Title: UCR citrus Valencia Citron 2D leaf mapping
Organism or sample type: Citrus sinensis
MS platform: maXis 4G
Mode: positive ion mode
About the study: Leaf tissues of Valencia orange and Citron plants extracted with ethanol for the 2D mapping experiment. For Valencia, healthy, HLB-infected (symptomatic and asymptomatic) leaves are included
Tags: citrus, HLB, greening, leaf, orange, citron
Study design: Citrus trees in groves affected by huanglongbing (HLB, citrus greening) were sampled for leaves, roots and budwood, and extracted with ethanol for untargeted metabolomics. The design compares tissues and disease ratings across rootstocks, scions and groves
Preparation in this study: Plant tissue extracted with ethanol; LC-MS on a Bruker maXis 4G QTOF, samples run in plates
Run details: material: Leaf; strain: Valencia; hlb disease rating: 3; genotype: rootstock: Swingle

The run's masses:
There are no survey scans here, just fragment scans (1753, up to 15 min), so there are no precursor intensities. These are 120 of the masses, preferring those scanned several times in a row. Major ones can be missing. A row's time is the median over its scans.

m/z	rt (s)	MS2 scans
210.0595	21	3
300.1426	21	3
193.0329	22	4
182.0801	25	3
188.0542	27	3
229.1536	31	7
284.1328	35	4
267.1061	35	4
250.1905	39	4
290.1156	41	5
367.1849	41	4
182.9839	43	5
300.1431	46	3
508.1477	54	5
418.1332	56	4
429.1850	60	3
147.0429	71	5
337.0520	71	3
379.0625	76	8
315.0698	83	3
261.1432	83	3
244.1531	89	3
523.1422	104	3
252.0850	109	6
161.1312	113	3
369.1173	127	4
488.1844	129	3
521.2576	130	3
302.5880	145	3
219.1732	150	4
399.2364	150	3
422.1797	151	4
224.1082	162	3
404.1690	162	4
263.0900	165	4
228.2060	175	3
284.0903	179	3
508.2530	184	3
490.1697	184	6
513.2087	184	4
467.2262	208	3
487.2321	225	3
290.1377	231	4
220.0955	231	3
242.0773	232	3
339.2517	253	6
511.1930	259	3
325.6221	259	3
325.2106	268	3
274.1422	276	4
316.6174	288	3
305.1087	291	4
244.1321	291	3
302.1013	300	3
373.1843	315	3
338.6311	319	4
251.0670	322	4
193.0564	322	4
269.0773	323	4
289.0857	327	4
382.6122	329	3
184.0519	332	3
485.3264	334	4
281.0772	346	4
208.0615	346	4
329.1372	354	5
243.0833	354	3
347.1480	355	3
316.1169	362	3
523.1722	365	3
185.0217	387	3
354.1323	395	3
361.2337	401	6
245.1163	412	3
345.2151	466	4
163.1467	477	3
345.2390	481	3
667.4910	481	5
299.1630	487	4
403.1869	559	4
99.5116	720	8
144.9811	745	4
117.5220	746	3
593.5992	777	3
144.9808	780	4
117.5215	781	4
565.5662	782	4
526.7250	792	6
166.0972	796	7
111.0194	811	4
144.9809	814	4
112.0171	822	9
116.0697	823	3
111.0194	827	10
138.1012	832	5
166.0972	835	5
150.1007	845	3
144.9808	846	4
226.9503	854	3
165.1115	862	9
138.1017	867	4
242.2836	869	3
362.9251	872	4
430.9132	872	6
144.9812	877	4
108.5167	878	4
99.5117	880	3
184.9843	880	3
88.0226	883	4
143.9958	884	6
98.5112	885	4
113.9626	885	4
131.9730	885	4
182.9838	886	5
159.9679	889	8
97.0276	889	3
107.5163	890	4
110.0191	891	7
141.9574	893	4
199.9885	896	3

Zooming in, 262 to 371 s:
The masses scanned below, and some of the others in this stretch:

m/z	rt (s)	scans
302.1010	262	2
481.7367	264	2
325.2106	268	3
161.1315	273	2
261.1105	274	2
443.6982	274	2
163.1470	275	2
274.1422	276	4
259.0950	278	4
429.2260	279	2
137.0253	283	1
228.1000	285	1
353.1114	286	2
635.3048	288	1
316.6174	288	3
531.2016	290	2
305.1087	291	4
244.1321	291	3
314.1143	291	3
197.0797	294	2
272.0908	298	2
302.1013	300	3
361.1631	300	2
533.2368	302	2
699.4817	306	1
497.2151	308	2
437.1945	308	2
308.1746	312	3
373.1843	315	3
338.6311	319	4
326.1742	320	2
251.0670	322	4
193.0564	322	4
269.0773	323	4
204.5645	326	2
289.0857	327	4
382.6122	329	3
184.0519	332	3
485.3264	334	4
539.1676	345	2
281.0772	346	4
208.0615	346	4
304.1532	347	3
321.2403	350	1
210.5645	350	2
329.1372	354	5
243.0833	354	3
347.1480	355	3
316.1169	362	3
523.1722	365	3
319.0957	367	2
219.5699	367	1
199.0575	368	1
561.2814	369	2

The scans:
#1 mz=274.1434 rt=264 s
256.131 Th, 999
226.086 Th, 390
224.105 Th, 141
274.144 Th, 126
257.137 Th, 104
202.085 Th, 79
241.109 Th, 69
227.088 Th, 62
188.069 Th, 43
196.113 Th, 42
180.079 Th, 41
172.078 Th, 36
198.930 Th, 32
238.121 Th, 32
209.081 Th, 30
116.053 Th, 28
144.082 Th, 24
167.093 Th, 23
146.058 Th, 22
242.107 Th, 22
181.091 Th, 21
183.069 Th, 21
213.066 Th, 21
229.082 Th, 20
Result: Composition C16H20NO3+; not identified further. Estimated probability 1.00.
Peaks: 180.079: C13H10N+; 188.069: C11H10NO2+ (loss of C5H10O); 202.085: C12H12NO2+ (loss of C4H8O); 224.105: C15H14NO+; 226.086: C14H12NO2+; 256.131: C16H18NO2+ (loss of H2O); 274.144: precursor

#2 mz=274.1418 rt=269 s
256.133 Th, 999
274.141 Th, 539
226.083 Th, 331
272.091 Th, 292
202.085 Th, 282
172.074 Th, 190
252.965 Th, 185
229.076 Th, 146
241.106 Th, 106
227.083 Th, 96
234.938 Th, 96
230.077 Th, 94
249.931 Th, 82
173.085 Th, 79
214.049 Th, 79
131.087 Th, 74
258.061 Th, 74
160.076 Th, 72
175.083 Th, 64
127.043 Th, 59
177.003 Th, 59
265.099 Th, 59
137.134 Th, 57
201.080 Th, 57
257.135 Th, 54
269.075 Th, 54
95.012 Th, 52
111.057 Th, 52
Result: Ion C16H20NO3+, likely [M+H]+ of C16H19NO3; structure open. Estimated probability 0.90. Likely class: Quinolines and derivatives. A better scan would help confirm this.
Peaks: 95.012: C5H3O2+; 160.076: C10H10NO+; 172.074: C11H10NO+; 202.085: C12H12NO2+ (loss of C4H8O); 226.083: C14H12NO2+; 256.133: C16H18NO2+ (loss of H2O); 274.141: precursor
Candidates for C16H19NO3 [M+H]+, with the chance of each: COc1c(C=CC(C)(C)O)c(=O)n(C)c2ccccc12: 40%; not listed: 60%

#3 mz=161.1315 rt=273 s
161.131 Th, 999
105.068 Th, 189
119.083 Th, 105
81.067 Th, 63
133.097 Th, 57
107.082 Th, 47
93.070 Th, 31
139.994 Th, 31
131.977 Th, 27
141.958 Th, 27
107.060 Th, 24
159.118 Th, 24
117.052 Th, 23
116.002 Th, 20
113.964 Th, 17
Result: Composition C12H17+; not identified further. A better scan would help confirm this.

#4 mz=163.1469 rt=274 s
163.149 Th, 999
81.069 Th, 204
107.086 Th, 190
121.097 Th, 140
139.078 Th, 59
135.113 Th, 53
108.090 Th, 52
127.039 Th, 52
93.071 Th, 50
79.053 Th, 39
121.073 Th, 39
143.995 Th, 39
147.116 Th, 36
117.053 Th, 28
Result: Low-mass fragments fit 147.116 C11H15+, 93.071 C7H9+.

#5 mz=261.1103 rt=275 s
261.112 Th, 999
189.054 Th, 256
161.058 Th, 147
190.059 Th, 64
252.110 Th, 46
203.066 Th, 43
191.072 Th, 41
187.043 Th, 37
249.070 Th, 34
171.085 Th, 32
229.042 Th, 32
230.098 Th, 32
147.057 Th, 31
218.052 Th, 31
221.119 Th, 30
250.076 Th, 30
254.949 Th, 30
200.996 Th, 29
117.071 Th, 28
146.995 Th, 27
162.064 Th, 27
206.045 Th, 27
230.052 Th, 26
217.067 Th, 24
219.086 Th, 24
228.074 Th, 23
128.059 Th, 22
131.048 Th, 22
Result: Composition C15H17O4+; not identified further. A better scan would help confirm this.

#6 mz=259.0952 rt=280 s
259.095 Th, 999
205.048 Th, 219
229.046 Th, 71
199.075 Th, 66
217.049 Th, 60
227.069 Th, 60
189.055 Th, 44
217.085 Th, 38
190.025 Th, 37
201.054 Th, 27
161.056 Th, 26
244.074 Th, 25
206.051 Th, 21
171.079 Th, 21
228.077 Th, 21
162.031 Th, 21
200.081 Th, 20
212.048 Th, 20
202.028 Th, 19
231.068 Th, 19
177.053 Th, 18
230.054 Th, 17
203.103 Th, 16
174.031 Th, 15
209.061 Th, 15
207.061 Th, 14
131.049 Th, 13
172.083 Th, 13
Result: Composition C15H15O4+; not identified further. Estimated probability 1.00.
Peaks: 131.049: C9H7O+; 171.079: C12H11O+ (loss of C3H4O3); 177.053: C10H9O3+ (loss of C5H6O); 189.055: C11H9O3+ (loss of C4H6O); 199.075: C13H11O2+ (loss of C2H4O2); 201.054: C12H9O3+ (loss of C3H6O); 203.103: C13H15O2+ (loss of C2O2); 205.048: C11H9O4+ (loss of C4H6); 217.049: C12H9O4+ (loss of C3H6); 217.085: C13H13O3+ (loss of C2H2O); 227.069: C14H11O3+ (loss of CH4O); 229.046: C13H9O4+ (loss of C2H6); 259.095: precursor

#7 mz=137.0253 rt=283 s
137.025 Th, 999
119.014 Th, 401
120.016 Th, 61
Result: Ion C4H9O3S+, likely [M+H]+ of C4H8O3S; structure open. A better scan would help confirm this. Estimated probability 0.81.
Peaks: 119.014: C4H7O2S+ (loss of H2O); 137.025: precursor

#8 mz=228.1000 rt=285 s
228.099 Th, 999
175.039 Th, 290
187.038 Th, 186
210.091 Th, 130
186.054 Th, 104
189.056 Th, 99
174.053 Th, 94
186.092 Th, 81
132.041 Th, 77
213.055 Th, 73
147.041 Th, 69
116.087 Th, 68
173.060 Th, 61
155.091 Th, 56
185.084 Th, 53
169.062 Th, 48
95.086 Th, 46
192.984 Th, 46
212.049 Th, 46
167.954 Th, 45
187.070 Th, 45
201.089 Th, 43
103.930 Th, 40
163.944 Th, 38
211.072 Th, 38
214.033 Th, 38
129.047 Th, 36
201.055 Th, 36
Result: Ion formula probably C14H14NO2+. A better scan would help confirm this.

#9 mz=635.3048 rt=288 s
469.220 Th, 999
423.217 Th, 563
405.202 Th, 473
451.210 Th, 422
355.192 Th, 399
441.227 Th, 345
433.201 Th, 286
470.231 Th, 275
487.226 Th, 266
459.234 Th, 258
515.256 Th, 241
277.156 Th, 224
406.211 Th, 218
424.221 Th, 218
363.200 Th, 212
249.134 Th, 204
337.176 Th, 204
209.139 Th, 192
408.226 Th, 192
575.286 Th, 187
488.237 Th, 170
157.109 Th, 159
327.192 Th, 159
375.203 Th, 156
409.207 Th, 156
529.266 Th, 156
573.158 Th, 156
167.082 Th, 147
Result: Candidate ion formulas, none certain: C33H47O12+ 0.29.

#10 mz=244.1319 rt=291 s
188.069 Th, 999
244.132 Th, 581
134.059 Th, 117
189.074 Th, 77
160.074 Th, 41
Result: Ion C15H18NO2+, likely [M+H]+ of C15H17NO2; structure open. Estimated probability 0.99. Likely class: Quinolines and derivatives.
Peaks: 134.059: C8H8NO+; 160.074: C10H10NO+ (loss of C5H8O); 188.069: C11H10NO2+ (loss of C4H8); 244.132: precursor
Candidates for C15H17NO2 [M+H]+, with the chance of each: Cn1c(=O)c2c(c3ccccc31)OC(C)(C)CC2: 20%; not listed: 80%

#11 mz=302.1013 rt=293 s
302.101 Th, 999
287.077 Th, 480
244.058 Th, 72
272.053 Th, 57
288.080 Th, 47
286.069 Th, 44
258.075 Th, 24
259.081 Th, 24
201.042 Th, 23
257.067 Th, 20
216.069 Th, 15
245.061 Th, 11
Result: Ion C16H16NO5+, likely [M+H]+ of C16H15NO5; structure open. Estimated probability 1.00. Likely class: Quinolines and derivatives.
Peaks: 244.058: C13H10NO4+ (loss of C3H6O); 258.075: C14H12NO4+ (loss of C2H4O); 272.053: C14H10NO5+ (loss of C2H6); 286.069: C15H12NO5+ (loss of CH4); 302.101: precursor
Candidates for C16H15NO5 [M+H]+, with the chance of each: Citpressine I, COc1cc(O)c2c(=O)c3ccc(O)c(OC)c3n(C)c2c1: 32%; grandisine I, COc1cc(O)c2c(=O)c3ccc(OC)c(O)c3n(C)c2c1: 9%; not listed: 59%

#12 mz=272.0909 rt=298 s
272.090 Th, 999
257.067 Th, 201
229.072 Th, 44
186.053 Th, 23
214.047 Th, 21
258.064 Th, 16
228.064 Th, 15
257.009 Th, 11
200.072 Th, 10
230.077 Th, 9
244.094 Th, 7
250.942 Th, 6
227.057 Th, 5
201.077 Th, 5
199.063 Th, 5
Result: Ion C15H14NO4+, likely [M+H]+ of C15H13NO4; structure open. Estimated probability 0.98.
Peaks: 186.053: C11H8NO2+ (loss of C4H6O2); 214.047: C12H8NO3+ (loss of C3H6O); 228.064: C13H10NO3+ (loss of C2H4O); 272.090: precursor
Candidates for C15H13NO4 [M+H]+, with the chance of each: 6,8-dimethoxy-3-methyl-9H-carbazole-1,4-dione, COc1cc(OC)c2[nH]c3c(c2c1)C(=O)C(C)=CC3=O: 10%; 5,7-dimethoxy-3-methyl-9H-carbazole-1,4-dione, COc1cc(OC)c2c3c([nH]c2c1)C(=O)C=C(C)C3=O: 7%; 3,6-dimethoxy-2-methyl-9H-carbazole-1,4-dione, COC1=C(C)C(=O)c2[nH]c3ccc(OC)cc3c2C1=O: 4%; 8-hydroxy-3,7-dimethoxy-4-methylindeno[1,2-b]pyridin-5-one, COc1cc2c(cc1O)-c1ncc(OC)c(C)c1C2=O: 3%; not listed: 76%

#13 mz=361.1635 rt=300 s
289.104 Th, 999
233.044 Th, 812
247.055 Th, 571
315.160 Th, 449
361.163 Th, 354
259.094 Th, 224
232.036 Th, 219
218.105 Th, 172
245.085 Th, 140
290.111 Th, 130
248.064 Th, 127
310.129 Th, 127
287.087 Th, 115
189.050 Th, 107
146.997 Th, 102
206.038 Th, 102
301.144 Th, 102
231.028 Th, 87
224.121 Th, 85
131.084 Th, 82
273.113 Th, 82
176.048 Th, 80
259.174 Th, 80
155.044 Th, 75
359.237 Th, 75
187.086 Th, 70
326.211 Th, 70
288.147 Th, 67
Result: Ion C20H25O6+, likely [M+H]+ of C20H24O6; structure open. Estimated probability 0.91.
Peaks: 131.084: C10H11+; 231.028: C12H7O5+; 233.044: C12H9O5+; 259.094: C15H15O4+; 273.113: C16H17O4+ (loss of C4H8O2); 287.087: C16H15O5+ (loss of C4H10O); 289.104: C16H17O5+ (loss of C4H8O); 361.163: precursor

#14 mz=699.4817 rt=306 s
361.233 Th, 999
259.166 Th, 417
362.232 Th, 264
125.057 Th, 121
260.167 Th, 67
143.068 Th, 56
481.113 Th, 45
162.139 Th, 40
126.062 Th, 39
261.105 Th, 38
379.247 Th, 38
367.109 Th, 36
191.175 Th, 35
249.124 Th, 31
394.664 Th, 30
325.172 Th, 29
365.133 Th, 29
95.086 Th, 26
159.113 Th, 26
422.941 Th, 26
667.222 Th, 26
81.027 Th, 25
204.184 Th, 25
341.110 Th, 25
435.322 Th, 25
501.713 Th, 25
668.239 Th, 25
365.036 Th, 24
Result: Ion formula probably C40H68NaO8+. Estimated probability 0.85.
Peaks: 125.057: C5H10NaO2+

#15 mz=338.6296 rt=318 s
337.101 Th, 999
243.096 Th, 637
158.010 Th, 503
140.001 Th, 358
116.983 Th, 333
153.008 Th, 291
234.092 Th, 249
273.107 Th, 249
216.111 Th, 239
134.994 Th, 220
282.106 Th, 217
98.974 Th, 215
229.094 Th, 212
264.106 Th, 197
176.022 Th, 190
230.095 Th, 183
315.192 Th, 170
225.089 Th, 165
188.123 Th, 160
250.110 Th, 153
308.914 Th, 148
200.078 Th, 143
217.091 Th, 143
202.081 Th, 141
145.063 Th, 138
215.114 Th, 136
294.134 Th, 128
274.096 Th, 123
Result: Not annotated.

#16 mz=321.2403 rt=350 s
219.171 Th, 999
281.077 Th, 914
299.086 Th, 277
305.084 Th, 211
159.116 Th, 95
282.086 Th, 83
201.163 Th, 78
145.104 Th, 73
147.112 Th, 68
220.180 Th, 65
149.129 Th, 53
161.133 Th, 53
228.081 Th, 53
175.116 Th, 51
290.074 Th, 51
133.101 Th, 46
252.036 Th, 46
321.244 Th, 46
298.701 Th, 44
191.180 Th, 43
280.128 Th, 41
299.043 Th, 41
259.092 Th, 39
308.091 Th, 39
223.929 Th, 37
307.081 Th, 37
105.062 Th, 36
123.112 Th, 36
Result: Ion formula probably C20H33O3+. A better scan would help confirm this. Some main peaks are unassigned, so the spectrum may be mixed.

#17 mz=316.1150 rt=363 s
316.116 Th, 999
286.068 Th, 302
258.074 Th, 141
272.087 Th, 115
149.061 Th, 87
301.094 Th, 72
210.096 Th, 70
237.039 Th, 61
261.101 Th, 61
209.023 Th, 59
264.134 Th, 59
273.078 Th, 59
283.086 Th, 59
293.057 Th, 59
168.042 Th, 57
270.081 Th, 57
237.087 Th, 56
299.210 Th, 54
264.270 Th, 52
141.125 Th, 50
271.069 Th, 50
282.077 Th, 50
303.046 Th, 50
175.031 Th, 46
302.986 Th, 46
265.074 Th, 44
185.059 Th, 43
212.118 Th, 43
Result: Ion formula probably C17H18NO5+. A better scan would help confirm this.

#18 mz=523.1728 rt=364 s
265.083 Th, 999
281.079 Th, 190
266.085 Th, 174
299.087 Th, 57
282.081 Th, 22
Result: Candidate ion formulas, none certain: C25H32O10P+ 0.18.

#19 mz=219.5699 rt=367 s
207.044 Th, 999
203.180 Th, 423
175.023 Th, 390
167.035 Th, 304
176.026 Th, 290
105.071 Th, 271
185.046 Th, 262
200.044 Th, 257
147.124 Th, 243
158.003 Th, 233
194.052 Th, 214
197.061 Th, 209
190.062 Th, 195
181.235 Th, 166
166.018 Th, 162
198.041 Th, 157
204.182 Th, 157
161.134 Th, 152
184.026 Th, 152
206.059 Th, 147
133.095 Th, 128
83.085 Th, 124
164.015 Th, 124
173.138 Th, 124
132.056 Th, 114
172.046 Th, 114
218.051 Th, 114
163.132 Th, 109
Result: Unassigned.

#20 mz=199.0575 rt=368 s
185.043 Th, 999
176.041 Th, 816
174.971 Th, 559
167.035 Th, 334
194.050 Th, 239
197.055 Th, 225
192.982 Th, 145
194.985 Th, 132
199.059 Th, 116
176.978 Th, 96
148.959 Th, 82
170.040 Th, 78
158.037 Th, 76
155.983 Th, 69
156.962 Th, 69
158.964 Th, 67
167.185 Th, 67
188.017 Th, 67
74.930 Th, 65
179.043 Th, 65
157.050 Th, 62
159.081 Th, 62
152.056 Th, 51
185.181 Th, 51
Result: Likely calcium adduct ion: CaC7H15N2S+. Estimated probability 0.54.

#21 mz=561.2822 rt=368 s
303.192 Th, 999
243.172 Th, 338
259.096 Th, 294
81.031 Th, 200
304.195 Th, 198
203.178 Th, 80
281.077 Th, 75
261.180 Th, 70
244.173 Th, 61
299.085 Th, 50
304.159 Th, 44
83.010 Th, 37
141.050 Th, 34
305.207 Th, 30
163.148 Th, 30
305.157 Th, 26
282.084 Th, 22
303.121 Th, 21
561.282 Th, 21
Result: Ion formula probably C32H42NaO7+. Estimated probability 0.53.
Peaks: 81.031: C3H6NaO+; 203.178: C15H23+; 259.096: C15H15O4+; 261.180: C15H26NaO2+; 561.282: precursor

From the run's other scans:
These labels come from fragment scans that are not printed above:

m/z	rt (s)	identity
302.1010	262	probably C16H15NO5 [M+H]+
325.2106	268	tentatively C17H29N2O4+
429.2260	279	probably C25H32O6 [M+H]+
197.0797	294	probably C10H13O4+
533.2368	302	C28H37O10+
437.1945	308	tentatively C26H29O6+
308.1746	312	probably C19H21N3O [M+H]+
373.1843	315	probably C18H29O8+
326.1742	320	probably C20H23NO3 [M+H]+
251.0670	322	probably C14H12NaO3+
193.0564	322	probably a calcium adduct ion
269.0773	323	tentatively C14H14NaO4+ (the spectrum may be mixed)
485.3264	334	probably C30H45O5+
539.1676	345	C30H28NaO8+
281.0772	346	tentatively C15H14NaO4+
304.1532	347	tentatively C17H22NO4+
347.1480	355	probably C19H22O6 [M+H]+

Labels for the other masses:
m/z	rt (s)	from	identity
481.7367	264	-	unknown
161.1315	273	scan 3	probably C12H17+
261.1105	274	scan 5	probably C15H17O4+
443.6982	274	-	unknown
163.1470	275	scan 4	unknown
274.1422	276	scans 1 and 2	probably C16H19NO3 [M+H]+
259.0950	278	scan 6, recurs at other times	C15H15O4+ (perhaps background, or a peak's tail)
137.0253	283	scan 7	probably C4H8O3S [M+H]+
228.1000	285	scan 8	tentatively C14H14NO2+
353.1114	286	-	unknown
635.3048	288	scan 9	unknown
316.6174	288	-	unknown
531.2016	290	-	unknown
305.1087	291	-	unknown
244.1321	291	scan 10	probably C15H17NO2 [M+H]+
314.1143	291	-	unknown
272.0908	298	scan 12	probably C15H13NO4 [M+H]+
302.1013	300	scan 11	probably C16H15NO5 [M+H]+
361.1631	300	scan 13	probably C20H24O6 [M+H]+
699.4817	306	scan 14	tentatively C40H68NaO8+
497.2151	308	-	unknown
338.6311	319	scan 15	unknown
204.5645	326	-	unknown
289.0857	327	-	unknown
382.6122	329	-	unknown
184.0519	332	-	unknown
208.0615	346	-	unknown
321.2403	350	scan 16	tentatively C20H33O3+ (the spectrum may be mixed)
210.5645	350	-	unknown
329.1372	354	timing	probably [M+H-H2O]+ of the molecule that gives 347.1480 (C19H22O6)
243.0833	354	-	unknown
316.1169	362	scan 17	tentatively C17H18NO5+
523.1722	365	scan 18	unknown
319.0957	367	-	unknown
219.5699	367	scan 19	unknown
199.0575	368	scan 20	probably a calcium adduct ion
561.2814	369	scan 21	tentatively C32H42NaO7+

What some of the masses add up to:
- At 355 s, 2 masses probably come from one molecule, C19H22O6: 347.1480 [M+H]+ and 329.1372 [M+H-H2O]+.